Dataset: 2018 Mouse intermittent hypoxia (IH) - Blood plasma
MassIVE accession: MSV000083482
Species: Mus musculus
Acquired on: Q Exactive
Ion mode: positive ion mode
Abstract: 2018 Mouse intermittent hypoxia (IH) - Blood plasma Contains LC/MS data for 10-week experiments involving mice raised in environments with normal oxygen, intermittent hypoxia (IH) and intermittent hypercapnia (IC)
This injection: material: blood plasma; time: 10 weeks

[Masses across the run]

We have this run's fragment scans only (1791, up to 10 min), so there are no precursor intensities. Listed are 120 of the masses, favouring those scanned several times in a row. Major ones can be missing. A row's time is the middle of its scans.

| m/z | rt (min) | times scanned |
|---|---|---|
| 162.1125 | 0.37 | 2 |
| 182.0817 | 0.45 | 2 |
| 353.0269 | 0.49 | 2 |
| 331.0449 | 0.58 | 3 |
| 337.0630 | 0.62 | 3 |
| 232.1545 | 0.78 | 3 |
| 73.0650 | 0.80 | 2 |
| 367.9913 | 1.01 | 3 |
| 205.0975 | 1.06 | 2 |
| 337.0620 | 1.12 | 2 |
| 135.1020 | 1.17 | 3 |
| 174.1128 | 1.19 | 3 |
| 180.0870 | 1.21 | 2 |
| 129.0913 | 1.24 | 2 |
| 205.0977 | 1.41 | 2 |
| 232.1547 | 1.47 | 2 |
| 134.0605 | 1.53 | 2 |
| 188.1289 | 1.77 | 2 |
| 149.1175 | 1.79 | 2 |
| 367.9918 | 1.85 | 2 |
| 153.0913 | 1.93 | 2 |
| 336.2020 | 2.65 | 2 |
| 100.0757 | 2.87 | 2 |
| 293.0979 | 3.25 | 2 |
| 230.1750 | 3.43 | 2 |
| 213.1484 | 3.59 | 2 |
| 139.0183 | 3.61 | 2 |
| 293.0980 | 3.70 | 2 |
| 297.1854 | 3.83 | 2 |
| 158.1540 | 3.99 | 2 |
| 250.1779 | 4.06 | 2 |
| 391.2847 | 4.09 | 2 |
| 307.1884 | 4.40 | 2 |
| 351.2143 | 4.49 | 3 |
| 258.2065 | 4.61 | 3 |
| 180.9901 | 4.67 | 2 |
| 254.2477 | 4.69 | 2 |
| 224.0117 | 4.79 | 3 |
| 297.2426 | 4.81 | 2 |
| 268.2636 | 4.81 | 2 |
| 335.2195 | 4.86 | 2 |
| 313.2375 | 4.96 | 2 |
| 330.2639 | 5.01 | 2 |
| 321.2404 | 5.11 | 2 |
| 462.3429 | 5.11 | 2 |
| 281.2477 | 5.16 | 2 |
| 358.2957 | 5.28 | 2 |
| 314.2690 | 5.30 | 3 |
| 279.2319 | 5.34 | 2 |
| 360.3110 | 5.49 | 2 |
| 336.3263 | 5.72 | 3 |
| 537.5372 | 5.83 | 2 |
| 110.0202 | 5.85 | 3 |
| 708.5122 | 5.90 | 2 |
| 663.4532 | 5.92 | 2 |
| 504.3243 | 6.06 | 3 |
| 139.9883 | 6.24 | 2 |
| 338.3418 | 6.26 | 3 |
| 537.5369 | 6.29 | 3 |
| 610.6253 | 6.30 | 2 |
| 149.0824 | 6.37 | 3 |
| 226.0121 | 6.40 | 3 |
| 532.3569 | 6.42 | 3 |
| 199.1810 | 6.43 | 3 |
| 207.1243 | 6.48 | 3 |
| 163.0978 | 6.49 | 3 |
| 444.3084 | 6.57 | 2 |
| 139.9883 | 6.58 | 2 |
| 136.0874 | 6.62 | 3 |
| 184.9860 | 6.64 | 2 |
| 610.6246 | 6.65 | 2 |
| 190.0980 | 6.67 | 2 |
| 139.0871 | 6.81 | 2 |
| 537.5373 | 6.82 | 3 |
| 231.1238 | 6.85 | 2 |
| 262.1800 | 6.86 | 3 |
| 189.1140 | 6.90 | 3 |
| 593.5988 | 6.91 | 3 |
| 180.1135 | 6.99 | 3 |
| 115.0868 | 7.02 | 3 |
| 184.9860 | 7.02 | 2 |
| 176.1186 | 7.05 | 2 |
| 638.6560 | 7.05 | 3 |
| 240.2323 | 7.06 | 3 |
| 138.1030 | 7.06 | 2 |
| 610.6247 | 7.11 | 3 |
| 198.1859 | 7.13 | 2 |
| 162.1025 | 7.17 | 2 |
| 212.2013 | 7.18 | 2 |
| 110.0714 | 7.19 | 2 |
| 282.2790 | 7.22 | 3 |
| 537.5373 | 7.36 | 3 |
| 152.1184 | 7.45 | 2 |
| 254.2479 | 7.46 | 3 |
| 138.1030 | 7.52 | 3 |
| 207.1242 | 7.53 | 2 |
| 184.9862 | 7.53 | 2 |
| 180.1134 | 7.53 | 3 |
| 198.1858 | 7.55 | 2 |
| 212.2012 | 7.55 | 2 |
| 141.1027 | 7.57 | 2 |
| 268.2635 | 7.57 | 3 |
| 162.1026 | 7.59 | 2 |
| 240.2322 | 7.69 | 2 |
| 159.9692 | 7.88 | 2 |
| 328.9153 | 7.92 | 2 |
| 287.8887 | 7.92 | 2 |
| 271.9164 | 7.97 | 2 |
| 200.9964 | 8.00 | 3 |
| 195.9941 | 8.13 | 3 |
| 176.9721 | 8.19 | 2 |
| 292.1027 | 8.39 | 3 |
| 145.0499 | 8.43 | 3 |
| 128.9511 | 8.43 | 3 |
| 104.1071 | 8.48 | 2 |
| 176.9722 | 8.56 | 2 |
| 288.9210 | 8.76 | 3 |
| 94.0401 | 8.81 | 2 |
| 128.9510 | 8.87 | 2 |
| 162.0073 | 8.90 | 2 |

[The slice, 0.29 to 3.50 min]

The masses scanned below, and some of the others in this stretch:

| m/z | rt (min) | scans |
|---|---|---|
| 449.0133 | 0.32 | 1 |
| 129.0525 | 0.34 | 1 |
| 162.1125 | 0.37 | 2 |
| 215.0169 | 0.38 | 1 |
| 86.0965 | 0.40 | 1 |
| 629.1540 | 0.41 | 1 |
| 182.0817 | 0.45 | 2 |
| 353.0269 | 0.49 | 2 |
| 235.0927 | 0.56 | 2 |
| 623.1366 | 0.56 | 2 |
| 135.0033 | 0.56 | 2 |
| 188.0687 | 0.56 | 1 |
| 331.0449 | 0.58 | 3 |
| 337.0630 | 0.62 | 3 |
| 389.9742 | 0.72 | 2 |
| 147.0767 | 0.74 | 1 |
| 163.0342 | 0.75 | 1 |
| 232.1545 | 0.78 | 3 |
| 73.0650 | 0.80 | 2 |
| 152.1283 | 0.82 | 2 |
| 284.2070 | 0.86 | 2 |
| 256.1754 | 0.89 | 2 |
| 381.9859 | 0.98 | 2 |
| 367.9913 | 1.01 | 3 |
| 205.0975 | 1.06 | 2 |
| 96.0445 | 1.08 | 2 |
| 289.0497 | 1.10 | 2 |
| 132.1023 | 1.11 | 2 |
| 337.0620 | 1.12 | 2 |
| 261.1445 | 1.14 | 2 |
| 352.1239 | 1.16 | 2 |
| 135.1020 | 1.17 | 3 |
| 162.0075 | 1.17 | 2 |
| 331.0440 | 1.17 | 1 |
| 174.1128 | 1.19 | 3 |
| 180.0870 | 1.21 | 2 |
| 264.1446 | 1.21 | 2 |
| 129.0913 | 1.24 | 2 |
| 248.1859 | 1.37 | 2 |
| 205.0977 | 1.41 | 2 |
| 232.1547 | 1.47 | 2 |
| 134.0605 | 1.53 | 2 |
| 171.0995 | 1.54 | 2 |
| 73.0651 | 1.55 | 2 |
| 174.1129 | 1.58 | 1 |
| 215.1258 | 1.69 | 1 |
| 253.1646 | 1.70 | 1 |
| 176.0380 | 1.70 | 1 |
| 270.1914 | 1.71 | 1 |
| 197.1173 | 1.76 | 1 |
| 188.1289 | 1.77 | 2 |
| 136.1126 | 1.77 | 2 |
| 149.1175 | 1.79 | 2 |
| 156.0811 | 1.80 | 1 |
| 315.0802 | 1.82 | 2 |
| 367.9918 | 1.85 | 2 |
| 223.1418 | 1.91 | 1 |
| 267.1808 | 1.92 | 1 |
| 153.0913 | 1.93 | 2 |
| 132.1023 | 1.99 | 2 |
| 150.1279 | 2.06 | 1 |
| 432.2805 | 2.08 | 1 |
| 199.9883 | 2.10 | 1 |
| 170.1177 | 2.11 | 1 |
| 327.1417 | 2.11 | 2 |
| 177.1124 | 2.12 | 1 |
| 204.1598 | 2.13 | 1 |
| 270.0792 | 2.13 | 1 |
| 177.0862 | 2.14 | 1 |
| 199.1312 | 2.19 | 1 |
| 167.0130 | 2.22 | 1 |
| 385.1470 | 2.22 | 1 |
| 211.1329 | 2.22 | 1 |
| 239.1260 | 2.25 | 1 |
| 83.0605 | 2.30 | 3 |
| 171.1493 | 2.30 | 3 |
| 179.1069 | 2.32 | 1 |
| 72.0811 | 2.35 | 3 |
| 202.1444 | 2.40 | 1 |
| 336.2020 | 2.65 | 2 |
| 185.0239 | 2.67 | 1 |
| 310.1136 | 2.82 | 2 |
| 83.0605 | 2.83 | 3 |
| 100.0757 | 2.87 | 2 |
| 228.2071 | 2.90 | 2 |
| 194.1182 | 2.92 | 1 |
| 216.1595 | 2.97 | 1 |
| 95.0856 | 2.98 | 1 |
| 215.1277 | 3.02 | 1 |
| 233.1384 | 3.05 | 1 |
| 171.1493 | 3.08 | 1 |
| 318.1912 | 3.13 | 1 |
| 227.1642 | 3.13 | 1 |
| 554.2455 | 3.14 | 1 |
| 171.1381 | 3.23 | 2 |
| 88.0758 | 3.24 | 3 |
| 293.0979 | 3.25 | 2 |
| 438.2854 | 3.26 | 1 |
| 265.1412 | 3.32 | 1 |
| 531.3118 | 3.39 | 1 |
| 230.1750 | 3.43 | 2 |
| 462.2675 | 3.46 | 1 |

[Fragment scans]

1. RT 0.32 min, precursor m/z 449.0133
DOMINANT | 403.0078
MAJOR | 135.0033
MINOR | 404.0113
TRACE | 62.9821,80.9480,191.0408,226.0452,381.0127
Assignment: Precursor loses CH2O2 to 403.0078. Ranked ion formulas (unconfirmed): C20H15Cl2N2O4S+, score 0.09.

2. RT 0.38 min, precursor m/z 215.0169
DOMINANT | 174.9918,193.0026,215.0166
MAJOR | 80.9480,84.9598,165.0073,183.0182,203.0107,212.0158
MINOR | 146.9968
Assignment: Best ion formula, uncertain: C6H8NaO7+. The call may need more than this one scan. Much of the strong signal is not assigned to this ion.

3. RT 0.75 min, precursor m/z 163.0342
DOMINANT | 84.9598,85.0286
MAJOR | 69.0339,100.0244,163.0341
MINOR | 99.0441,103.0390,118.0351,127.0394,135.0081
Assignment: Low-mass fragments fit 85.0286 C4H5O2+.

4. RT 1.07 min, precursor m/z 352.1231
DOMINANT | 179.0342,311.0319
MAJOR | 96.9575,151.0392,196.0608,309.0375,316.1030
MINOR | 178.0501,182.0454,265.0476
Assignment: Precursor loses 2 H2O to 316.1030.

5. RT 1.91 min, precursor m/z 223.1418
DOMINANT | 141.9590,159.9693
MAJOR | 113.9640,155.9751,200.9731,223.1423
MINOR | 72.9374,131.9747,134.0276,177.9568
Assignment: Not annotated.

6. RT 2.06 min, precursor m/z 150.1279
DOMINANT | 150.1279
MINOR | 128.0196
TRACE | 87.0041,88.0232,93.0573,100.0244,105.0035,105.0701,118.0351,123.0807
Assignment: Best ion formula, uncertain: C10H16N+.

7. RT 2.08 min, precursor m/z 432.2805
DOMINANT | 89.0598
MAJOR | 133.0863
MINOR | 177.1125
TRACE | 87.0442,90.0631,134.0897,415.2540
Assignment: [M+NH4]+ of C18H38O10, probably Nonaethylene glycol, OCCOCCOCCOCCOCCOCCOCCOCCOCCO.
Annotated peaks: 87.0442 C4H7O2+; 89.0598 C4H9O2+ from *CCOCCO; 133.0863 C6H13O3+ from *CCOCCOCCO; 177.1125 C8H17O4+ from *CCOCCOCCOCCO; 415.2540 C18H39O10+ (loss of NH3)
Candidates for C18H38O10 [M+NH4]+, with the chance of each: Nonaethylene glycol, OCCOCCOCCOCCOCCOCCOCCOCCOCCO: 0.88; other: 0.12

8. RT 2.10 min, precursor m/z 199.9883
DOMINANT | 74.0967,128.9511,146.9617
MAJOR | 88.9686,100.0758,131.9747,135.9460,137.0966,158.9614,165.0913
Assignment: Likely inorganic or metal-containing ion.

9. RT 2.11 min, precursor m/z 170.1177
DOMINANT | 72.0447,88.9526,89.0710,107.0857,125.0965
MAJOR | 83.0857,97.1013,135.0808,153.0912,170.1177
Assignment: Ion formula C9H16NO2+; adduct and structure open.
Annotated peaks: 72.0447 C3H6NO+ (loss of C6H10O); 83.0857 C6H11+ (loss of C3H5NO2); 97.1013 C7H13+ (loss of C2H3NO2); 107.0857 C8H11+ (loss of CH5NO2); 125.0965 C8H13O+ (loss of CH3NO); 135.0808 C9H11O+ (loss of H2O + NH3); 153.0912 C9H13O2+ (loss of NH3); 170.1177 C9H16NO2+ (precursor)

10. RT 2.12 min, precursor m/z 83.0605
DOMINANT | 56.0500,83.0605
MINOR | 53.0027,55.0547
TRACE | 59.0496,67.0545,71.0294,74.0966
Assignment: Likely formula C4H6N2 ([M+H]+, ion C4H7N2+).
Annotated peaks: 56.0500 C3H6N+ (loss of HCN); 83.0605 C4H7N2+ (precursor)
Candidates for C4H6N2 [M+H]+, with the chance of each: Fomepizole, Cc1cn[nH]c1: 0.42; 4-methylimidazole, Cc1cnc[nH]1: 0.08; other: 0.50

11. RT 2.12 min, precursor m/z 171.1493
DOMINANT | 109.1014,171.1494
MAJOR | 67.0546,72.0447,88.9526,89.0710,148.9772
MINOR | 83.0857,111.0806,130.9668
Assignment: Likely formula C9H18N2O ([M+H]+, ion C9H19N2O+).
Annotated peaks: 67.0546 C5H7+ (loss of C4H12N2O); 72.0447 C3H6NO+ (loss of C6H13N); 83.0857 C6H11+ (loss of C3H8N2O); 89.0710 C3H9N2O+ (loss of C6H10); 109.1014 C8H13+ (loss of CH6N2O); 111.0806 C7H11O+ (loss of C2H8N2); 171.1494 C9H19N2O+ (precursor)
Candidates for C9H18N2O [M+H]+, with the chance of each: 3-Cyclohexyl-1,1-dimethylurea, CN(C)C(=O)NC1CCCCC1: 0.13; other: 0.87

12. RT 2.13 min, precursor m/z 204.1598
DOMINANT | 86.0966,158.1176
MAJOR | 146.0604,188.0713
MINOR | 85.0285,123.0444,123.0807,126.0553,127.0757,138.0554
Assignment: Best ion formula, uncertain: C10H22NO3+. The call may need more than this one scan.
Annotated peaks: 85.0285 C4H5O2+; 123.0807 C8H11O+; 127.0757 C7H11O2+; 158.1176 C8H16NO2+ (loss of C2H6O)

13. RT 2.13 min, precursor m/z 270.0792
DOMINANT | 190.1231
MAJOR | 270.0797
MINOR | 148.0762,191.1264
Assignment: Precursor loses SO3 to 190.1231. Ranked ion formulas (unconfirmed): C12H16NO4S+, score 0.52. If right, neutral C12H15NO4S, [M+H]+. Assuming C12H16NO4S+: fragments: 190.1231 C12H16NO+, 148.0762 C9H10NO+.

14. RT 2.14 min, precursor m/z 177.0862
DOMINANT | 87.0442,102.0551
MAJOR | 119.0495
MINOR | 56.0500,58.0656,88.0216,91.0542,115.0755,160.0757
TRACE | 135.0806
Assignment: Tentatively Ethylenediaminediacetic acid, O=C(O)CNCCNCC(=O)O (C6H12N2O4, [M+H]+).
Annotated peaks: 56.0500 C3H6N+ (loss of C3H7NO4); 58.0656 C3H8N+ (loss of C3H5NO4); 87.0442 C4H7O2+ (loss of C2H6N2O2); 102.0551 C4H8NO2+ (loss of C2H5NO2)
Candidates for C6H12N2O4 [M+H]+, with the chance of each: Ethylenediaminediacetic acid, O=C(O)CNCCNCC(=O)O: 0.52; other: 0.48

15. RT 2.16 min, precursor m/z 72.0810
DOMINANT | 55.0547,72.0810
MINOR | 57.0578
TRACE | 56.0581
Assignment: Ion formula C4H10N+; adduct and structure open.
Annotated peaks: 55.0547 C4H7+ (loss of NH3); 72.0810 C4H10N+ (precursor)

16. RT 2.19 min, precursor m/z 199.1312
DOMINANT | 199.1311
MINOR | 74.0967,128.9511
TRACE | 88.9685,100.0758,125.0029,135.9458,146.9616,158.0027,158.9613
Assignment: Low-mass fragments fit 74.0967 C4H12N+.

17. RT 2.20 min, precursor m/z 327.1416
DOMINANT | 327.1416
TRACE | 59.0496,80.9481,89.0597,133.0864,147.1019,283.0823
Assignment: Likely formula C14H24O7 ([M+Na]+, ion C14H24NaO7+). This ion alone may not settle the call.
Annotated peaks: 59.0496 C3H7O+; 89.0597 C4H9O2+; 133.0864 C6H13O3+ (loss of C8H11NaO4); 147.1019 C7H15O3+ (loss of C7H9NaO4); 327.1416 C14H24NaO7+ (precursor)

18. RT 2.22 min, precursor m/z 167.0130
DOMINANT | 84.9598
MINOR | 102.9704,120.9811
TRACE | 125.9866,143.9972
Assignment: Likely inorganic or metal-containing ion.

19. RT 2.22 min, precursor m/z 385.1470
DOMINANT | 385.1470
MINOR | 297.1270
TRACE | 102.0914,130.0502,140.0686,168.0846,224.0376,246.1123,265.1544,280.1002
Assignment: Low-mass fragments fit 130.0502 C5H8NO3+, 102.0914 C5H12NO+.

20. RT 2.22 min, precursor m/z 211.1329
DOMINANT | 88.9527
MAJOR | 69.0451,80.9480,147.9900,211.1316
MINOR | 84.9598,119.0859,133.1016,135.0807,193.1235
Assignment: Ion formula C12H19O3+; adduct and structure open.

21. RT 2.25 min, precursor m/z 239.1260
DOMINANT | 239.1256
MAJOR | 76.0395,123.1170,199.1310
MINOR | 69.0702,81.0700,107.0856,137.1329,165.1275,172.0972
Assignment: Low-mass fragments fit 172.0972 C8H14NO3+, 165.1275 C11H17O+, 137.1329 C10H17+, 123.1170 C9H15+, 107.0856 C8H11+, 81.0700 C6H9+, 76.0395 C2H6NO2+, 69.0702 C5H9+.

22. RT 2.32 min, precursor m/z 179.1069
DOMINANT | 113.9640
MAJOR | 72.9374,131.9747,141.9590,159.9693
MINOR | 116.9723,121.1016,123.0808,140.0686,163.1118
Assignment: Best ion formula, uncertain: C11H15O2+. This ion alone may not settle the call. Much of the strong signal is not assigned to this ion.

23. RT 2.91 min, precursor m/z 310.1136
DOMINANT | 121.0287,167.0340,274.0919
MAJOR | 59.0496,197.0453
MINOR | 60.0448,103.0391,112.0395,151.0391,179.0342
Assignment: C11H19NO9, seen as [M+H]+. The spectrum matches N-acetylneuraminate, OC1CC(O)(C(=O)O)OC(C(O)C(O)CO)C1N=C(C)O (MSI level 2). Ambiguous: Aceneuramic acid (CC(=O)NC(C(O)CC(=O)C(=O)O)C(O)C(O)C(O)CO) fits too.
Annotated peaks: 60.0448 C2H6NO+; 103.0391 C4H7O3+; 112.0395 C5H6NO2+ (loss of C6H14O7); 121.0287 C7H5O2+; 151.0391 C8H7O3+; 167.0340 C8H7O4+; 179.0342 C9H7O4+; 197.0453 C9H9O5+; 274.0919 C11H16NO7+ (loss of 2 H2O)

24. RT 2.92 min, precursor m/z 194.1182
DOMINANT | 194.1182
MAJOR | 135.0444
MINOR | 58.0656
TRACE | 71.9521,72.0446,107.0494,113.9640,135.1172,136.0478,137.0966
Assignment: Ion formula C11H16NO2+; adduct and structure open.
Annotated peaks: 58.0656 C3H8N+ (loss of C8H8O2); 72.0446 C3H6NO+ (loss of C8H10O); 107.0494 C7H7O+ (loss of C4H9NO); 135.0444 C8H7O2+ (loss of C3H9N); 135.1172 C10H15+ (loss of CHNO2); 137.0966 C9H13O+ (loss of C2H3NO); 194.1182 C11H16NO2+ (precursor)

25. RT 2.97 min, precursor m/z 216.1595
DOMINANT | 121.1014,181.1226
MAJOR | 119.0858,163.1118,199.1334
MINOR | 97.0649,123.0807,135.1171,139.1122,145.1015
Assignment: Likely formula C11H18O3 ([M+NH4]+, ion C11H22NO3+).
Annotated peaks: 97.0649 C6H9O+ (loss of C5H13NO2); 119.0858 C9H11+; 121.1014 C9H13+; 123.0807 C8H11O+; 135.1171 C10H15+; 139.1122 C9H15O+ (loss of C2H7NO2); 145.1015 C11H13+; 163.1118 C11H15O+ (loss of 2 H2O + NH3); 181.1226 C11H17O2+ (loss of H2O + NH3); 199.1334 C11H19O3+ (loss of NH3)
Candidates for C11H18O3 [M+NH4]+, with the chance of each: 5-(6-oxoheptyl)oxolan-2-one, CC(=O)CCCCCC1CCC(=O)O1: 0.30; undecane-2,5,10-trione, CC(=O)CCCCC(=O)CCC(C)=O: 0.12; CC(=O)CCCCC1OC(=O)CC1C (in silico): 0.04; other: 0.54

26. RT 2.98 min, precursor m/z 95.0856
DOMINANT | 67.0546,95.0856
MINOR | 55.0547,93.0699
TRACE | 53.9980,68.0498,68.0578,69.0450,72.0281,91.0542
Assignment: Ion formula C7H11+; adduct and structure open. May be an in-source fragment.
Annotated peaks: 55.0547 C4H7+ (loss of C3H4); 67.0546 C5H7+ (loss of C2H4); 95.0856 C7H11+ (precursor)

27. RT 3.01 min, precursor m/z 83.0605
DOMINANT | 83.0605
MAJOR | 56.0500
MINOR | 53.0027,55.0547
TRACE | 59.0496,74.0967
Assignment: Likely formula C4H6N2 ([M+H]+, ion C4H7N2+).
Annotated peaks: 56.0500 C3H6N+ (loss of HCN); 83.0605 C4H7N2+ (precursor)
Candidates for C4H6N2 [M+H]+, with the chance of each: Fomepizole, Cc1cn[nH]c1: 0.25; 4-methylimidazole, Cc1cnc[nH]1: 0.03; other: 0.72

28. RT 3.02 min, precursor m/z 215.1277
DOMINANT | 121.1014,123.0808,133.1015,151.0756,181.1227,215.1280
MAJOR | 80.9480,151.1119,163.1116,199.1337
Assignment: Ion formula C11H19O4+; adduct and structure open.
Annotated peaks: 121.1014 C9H13+ (loss of C2H6O4); 123.0808 C8H11O+ (loss of C3H8O3); 133.1015 C10H13+; 151.0756 C9H11O2+; 151.1119 C10H15O+ (loss of CH2O2 + H2O); 215.1280 C11H19O4+ (precursor)

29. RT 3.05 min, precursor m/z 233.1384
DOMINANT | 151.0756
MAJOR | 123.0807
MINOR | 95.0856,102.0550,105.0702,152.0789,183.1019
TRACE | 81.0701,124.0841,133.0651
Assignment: Likely formula C11H20O5 ([M+H]+, ion C11H21O5+).
Annotated peaks: 81.0701 C6H9+ (loss of C5H12O5); 95.0856 C7H11+ (loss of C4H10O5); 105.0702 C8H9+; 123.0807 C8H11O+; 133.0651 C9H9O+; 151.0756 C9H11O2+; 183.1019 C10H15O3+

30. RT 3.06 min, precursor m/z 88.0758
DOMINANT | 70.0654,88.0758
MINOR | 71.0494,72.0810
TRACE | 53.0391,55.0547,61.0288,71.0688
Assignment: Likely formula C4H9NO ([M+H]+, ion C4H10NO+).
Annotated peaks: 53.0391 C4H5+ (loss of H2O + NH3); 70.0654 C4H8N+ (loss of H2O); 71.0494 C4H7O+ (loss of NH3); 88.0758 C4H10NO+ (precursor)
Candidates for C4H9NO [M+H]+, with the chance of each: Isobutyramide, CC(C)C(N)=O: 0.38; 3-aminobutan-2-one, CC(=O)C(C)N: 0.05; other: 0.57

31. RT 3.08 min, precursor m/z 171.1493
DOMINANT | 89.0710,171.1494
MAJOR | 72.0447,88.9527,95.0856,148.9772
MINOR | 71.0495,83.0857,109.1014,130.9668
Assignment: Ion formula C9H19N2O+; adduct and structure open.
Annotated peaks: 71.0495 C4H7O+ (loss of C5H12N2); 72.0447 C3H6NO+ (loss of C6H13N); 83.0857 C6H11+ (loss of C3H8N2O); 89.0710 C3H9N2O+ (loss of C6H10); 95.0856 C7H11+ (loss of C2H8N2O); 109.1014 C8H13+ (loss of CH6N2O); 171.1494 C9H19N2O+ (precursor)
Candidates for C9H18N2O [M+H]+, with the chance of each: 3-Cyclohexyl-1,1-dimethylurea, CN(C)C(=O)NC1CCCCC1: 0.37; other: 0.63

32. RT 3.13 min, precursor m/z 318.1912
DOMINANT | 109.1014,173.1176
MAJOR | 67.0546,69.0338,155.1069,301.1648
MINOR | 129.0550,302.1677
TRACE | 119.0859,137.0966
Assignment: Likely formula C15H24O6 ([M+NH4]+, ion C15H28NO6+).
Annotated peaks: 67.0546 C5H7+; 69.0338 C4H5O+; 109.1014 C8H13+; 119.0859 C9H11+; 129.0550 C6H9O3+ (loss of C9H19NO3); 137.0966 C9H13O+ (loss of C6H15NO5); 155.1069 C9H15O2+ (loss of C6H13NO4); 173.1176 C9H17O3+ (loss of C6H11NO3); 301.1648 C15H25O6+ (loss of NH3)

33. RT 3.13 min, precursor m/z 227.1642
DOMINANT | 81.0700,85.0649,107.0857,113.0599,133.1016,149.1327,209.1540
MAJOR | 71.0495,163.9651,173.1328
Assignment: Ion formula C13H23O3+; adduct and structure open.
Annotated peaks: 71.0495 C4H7O+ (loss of C9H16O2); 81.0700 C6H9+ (loss of C7H14O3); 85.0649 C5H9O+ (loss of C8H14O2); 107.0857 C8H11+ (loss of C5H12O3); 113.0599 C6H9O2+ (loss of C7H14O); 133.1016 C10H13+; 149.1327 C11H17+ (loss of C2H6O3); 173.1328 C13H17+ (loss of 3 H2O); 209.1540 C13H21O2+ (loss of H2O)

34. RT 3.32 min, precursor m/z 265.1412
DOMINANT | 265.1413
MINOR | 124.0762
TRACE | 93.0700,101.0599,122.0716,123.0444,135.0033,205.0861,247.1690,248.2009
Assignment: Ion formula C13H22NaO4+; adduct and structure open. This ion alone may not settle the call.

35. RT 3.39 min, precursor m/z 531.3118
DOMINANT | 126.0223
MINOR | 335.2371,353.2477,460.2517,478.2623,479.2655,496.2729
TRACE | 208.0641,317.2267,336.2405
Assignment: Best ion formula, uncertain: C26H47N2O7S+. Likely class: Steroids and steroid derivatives.
Annotated peaks: 126.0223 C2H8NO3S+; 208.0641 C7H14NO4S+; 460.2517 C26H38NO4S+; 478.2623 C26H40NO5S+ (loss of 2 H2O + NH3); 496.2729 C26H42NO6S+ (loss of H2O + NH3)
Candidates for C26H43NO7S [M+NH4]+, with the chance of each: CC(CCC(=O)NCCS(=O)(=O)O)C1CCC2C3C(=O)C(O)C4CC(O)CCC4(C)C3CCC12C (in silico): 0.14; other: 0.86

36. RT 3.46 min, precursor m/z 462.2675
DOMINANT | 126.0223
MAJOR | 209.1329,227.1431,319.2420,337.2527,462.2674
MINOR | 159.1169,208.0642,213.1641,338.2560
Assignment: Best ion formula, uncertain: C26H40NO4S+.
Annotated peaks: 126.0223 C2H8NO3S+; 159.1169 C12H15+; 208.0642 C7H14NO4S+; 209.1329 C16H17+; 213.1641 C16H21+; 227.1431 C16H19O+; 319.2420 C24H31+; 337.2527 C24H33O+ (loss of C2H7NO3S); 462.2674 C26H40NO4S+ (precursor)

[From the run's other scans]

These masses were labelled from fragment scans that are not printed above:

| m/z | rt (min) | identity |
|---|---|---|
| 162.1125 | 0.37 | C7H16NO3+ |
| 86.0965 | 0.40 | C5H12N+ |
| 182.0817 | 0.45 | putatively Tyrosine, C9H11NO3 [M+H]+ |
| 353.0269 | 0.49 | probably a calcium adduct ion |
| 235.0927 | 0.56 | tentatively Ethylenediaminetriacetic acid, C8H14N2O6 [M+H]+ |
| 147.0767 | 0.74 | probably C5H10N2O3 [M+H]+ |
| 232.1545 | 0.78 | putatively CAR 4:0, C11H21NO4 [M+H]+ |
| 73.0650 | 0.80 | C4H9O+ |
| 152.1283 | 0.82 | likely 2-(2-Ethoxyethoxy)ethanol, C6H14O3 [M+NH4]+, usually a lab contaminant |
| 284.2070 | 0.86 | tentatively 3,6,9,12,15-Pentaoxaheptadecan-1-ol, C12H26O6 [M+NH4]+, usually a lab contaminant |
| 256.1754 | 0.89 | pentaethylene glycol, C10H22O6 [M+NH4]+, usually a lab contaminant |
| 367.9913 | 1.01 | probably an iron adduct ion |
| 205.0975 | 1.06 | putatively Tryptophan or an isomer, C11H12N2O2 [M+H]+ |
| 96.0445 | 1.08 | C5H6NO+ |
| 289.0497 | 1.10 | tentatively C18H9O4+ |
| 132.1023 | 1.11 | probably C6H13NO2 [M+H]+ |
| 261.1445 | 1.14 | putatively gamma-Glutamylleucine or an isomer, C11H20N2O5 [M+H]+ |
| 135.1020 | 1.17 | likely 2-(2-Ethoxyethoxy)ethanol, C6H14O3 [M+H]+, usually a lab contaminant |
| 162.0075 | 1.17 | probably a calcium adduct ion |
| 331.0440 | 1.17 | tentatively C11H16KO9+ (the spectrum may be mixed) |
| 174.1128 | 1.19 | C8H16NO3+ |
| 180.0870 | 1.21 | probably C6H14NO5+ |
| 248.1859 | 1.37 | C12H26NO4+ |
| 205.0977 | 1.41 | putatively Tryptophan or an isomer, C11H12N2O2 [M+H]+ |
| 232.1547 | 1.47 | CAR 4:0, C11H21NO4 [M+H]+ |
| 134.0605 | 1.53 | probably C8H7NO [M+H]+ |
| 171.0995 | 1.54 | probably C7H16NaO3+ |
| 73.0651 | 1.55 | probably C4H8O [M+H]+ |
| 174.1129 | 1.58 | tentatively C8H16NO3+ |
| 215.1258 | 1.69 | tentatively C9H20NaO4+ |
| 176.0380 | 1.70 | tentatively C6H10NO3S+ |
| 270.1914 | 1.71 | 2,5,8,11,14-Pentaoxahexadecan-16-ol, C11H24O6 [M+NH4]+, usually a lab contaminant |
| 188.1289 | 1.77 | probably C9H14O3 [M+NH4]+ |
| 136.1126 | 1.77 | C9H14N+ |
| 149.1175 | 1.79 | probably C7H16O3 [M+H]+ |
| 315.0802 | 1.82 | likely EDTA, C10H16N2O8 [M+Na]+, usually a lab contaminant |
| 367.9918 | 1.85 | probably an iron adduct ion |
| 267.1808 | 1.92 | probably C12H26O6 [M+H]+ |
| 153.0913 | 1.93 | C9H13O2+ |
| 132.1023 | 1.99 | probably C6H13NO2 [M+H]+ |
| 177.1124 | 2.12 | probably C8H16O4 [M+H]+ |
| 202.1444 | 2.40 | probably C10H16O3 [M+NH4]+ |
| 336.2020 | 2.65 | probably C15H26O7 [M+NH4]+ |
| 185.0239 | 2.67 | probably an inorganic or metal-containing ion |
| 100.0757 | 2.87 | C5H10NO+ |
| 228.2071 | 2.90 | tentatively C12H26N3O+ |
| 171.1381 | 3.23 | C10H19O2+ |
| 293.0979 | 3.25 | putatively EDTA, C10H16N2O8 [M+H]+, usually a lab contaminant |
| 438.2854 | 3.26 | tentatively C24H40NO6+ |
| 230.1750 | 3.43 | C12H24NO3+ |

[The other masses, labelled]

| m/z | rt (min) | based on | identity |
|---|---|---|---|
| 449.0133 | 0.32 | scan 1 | unknown |
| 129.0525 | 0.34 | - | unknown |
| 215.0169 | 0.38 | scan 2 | tentatively C6H8NaO7+ (the spectrum may be mixed) |
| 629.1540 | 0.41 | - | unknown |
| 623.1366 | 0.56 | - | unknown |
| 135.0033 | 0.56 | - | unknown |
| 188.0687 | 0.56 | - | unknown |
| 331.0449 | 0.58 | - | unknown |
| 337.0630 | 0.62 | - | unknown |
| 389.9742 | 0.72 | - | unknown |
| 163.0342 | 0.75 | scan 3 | unknown |
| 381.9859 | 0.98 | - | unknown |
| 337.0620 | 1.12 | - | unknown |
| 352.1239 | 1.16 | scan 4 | unknown |
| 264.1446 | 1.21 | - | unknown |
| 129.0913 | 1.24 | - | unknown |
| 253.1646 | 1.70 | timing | probably [M+H]+ of the molecule that gives 270.1914 (2,5,8,11,14-Pentaoxahexadecan-16-ol), usually a lab contaminant |
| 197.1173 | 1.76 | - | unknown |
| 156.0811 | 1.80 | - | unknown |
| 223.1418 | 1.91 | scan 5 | unknown |
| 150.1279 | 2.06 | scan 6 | tentatively C10H16N+ |
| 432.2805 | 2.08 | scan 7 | likely Nonaethylene glycol, C18H38O10 [M+NH4]+, usually a lab contaminant |
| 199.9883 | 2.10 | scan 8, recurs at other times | probably an inorganic or metal-containing ion (perhaps background, or a peak's tail) |
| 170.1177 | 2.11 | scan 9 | C9H16NO2+ |
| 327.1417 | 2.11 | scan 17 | probably C14H24O7 [M+Na]+ |
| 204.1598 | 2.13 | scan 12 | tentatively C10H22NO3+ |
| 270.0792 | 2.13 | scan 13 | unknown |
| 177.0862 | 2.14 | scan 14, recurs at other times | tentatively Ethylenediaminediacetic acid, C6H12N2O4 [M+H]+ (perhaps background, or a peak's tail) |
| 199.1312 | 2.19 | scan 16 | unknown |
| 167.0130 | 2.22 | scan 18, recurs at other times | probably an inorganic or metal-containing ion (perhaps background, or a peak's tail) |
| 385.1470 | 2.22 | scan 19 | unknown |
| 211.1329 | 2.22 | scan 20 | probably C12H19O3+ |
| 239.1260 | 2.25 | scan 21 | unknown |
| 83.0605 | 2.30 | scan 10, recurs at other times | probably C4H6N2 [M+H]+ (perhaps background, or a peak's tail) |
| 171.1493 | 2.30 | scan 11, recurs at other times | probably C9H18N2O [M+H]+ (perhaps background, or a peak's tail) |
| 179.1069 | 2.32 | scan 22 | tentatively C11H15O2+ (the spectrum may be mixed) |
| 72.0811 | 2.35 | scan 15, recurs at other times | C4H10N+ (perhaps background, or a peak's tail) |
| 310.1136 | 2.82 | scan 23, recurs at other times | putatively N-acetylneuraminate or an isomer, C11H19NO9 [M+H]+ (perhaps background, or a peak's tail) |
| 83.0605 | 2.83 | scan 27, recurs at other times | probably C4H6N2 [M+H]+ (perhaps background, or a peak's tail) |
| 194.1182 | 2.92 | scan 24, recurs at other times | C11H16NO2+ (perhaps background, or a peak's tail) |
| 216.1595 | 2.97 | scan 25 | probably C11H18O3 [M+NH4]+ |
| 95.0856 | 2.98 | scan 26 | C7H11+ |
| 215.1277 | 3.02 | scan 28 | C11H19O4+ |
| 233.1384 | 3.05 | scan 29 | probably C11H20O5 [M+H]+ |
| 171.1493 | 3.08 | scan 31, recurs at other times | C9H19N2O+ (perhaps background, or a peak's tail) |
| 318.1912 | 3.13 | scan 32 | probably C15H24O6 [M+NH4]+ |
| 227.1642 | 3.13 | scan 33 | C13H23O3+ |
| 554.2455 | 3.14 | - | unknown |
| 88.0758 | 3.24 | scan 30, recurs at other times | probably C4H9NO [M+H]+ (perhaps background, or a peak's tail) |
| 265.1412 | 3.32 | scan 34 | probably C13H22NaO4+ |
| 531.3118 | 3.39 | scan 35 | tentatively C26H47N2O7S+ |
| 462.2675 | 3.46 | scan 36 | tentatively C26H40NO4S+ |

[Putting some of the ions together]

- At 1.71 min, 2 masses probably come from one molecule, 2,5,8,11,14-Pentaoxahexadecan-16-ol (C11H24O6), usually a lab contaminant: 270.1914 [M+NH4]+ and 253.1646 [M+H]+.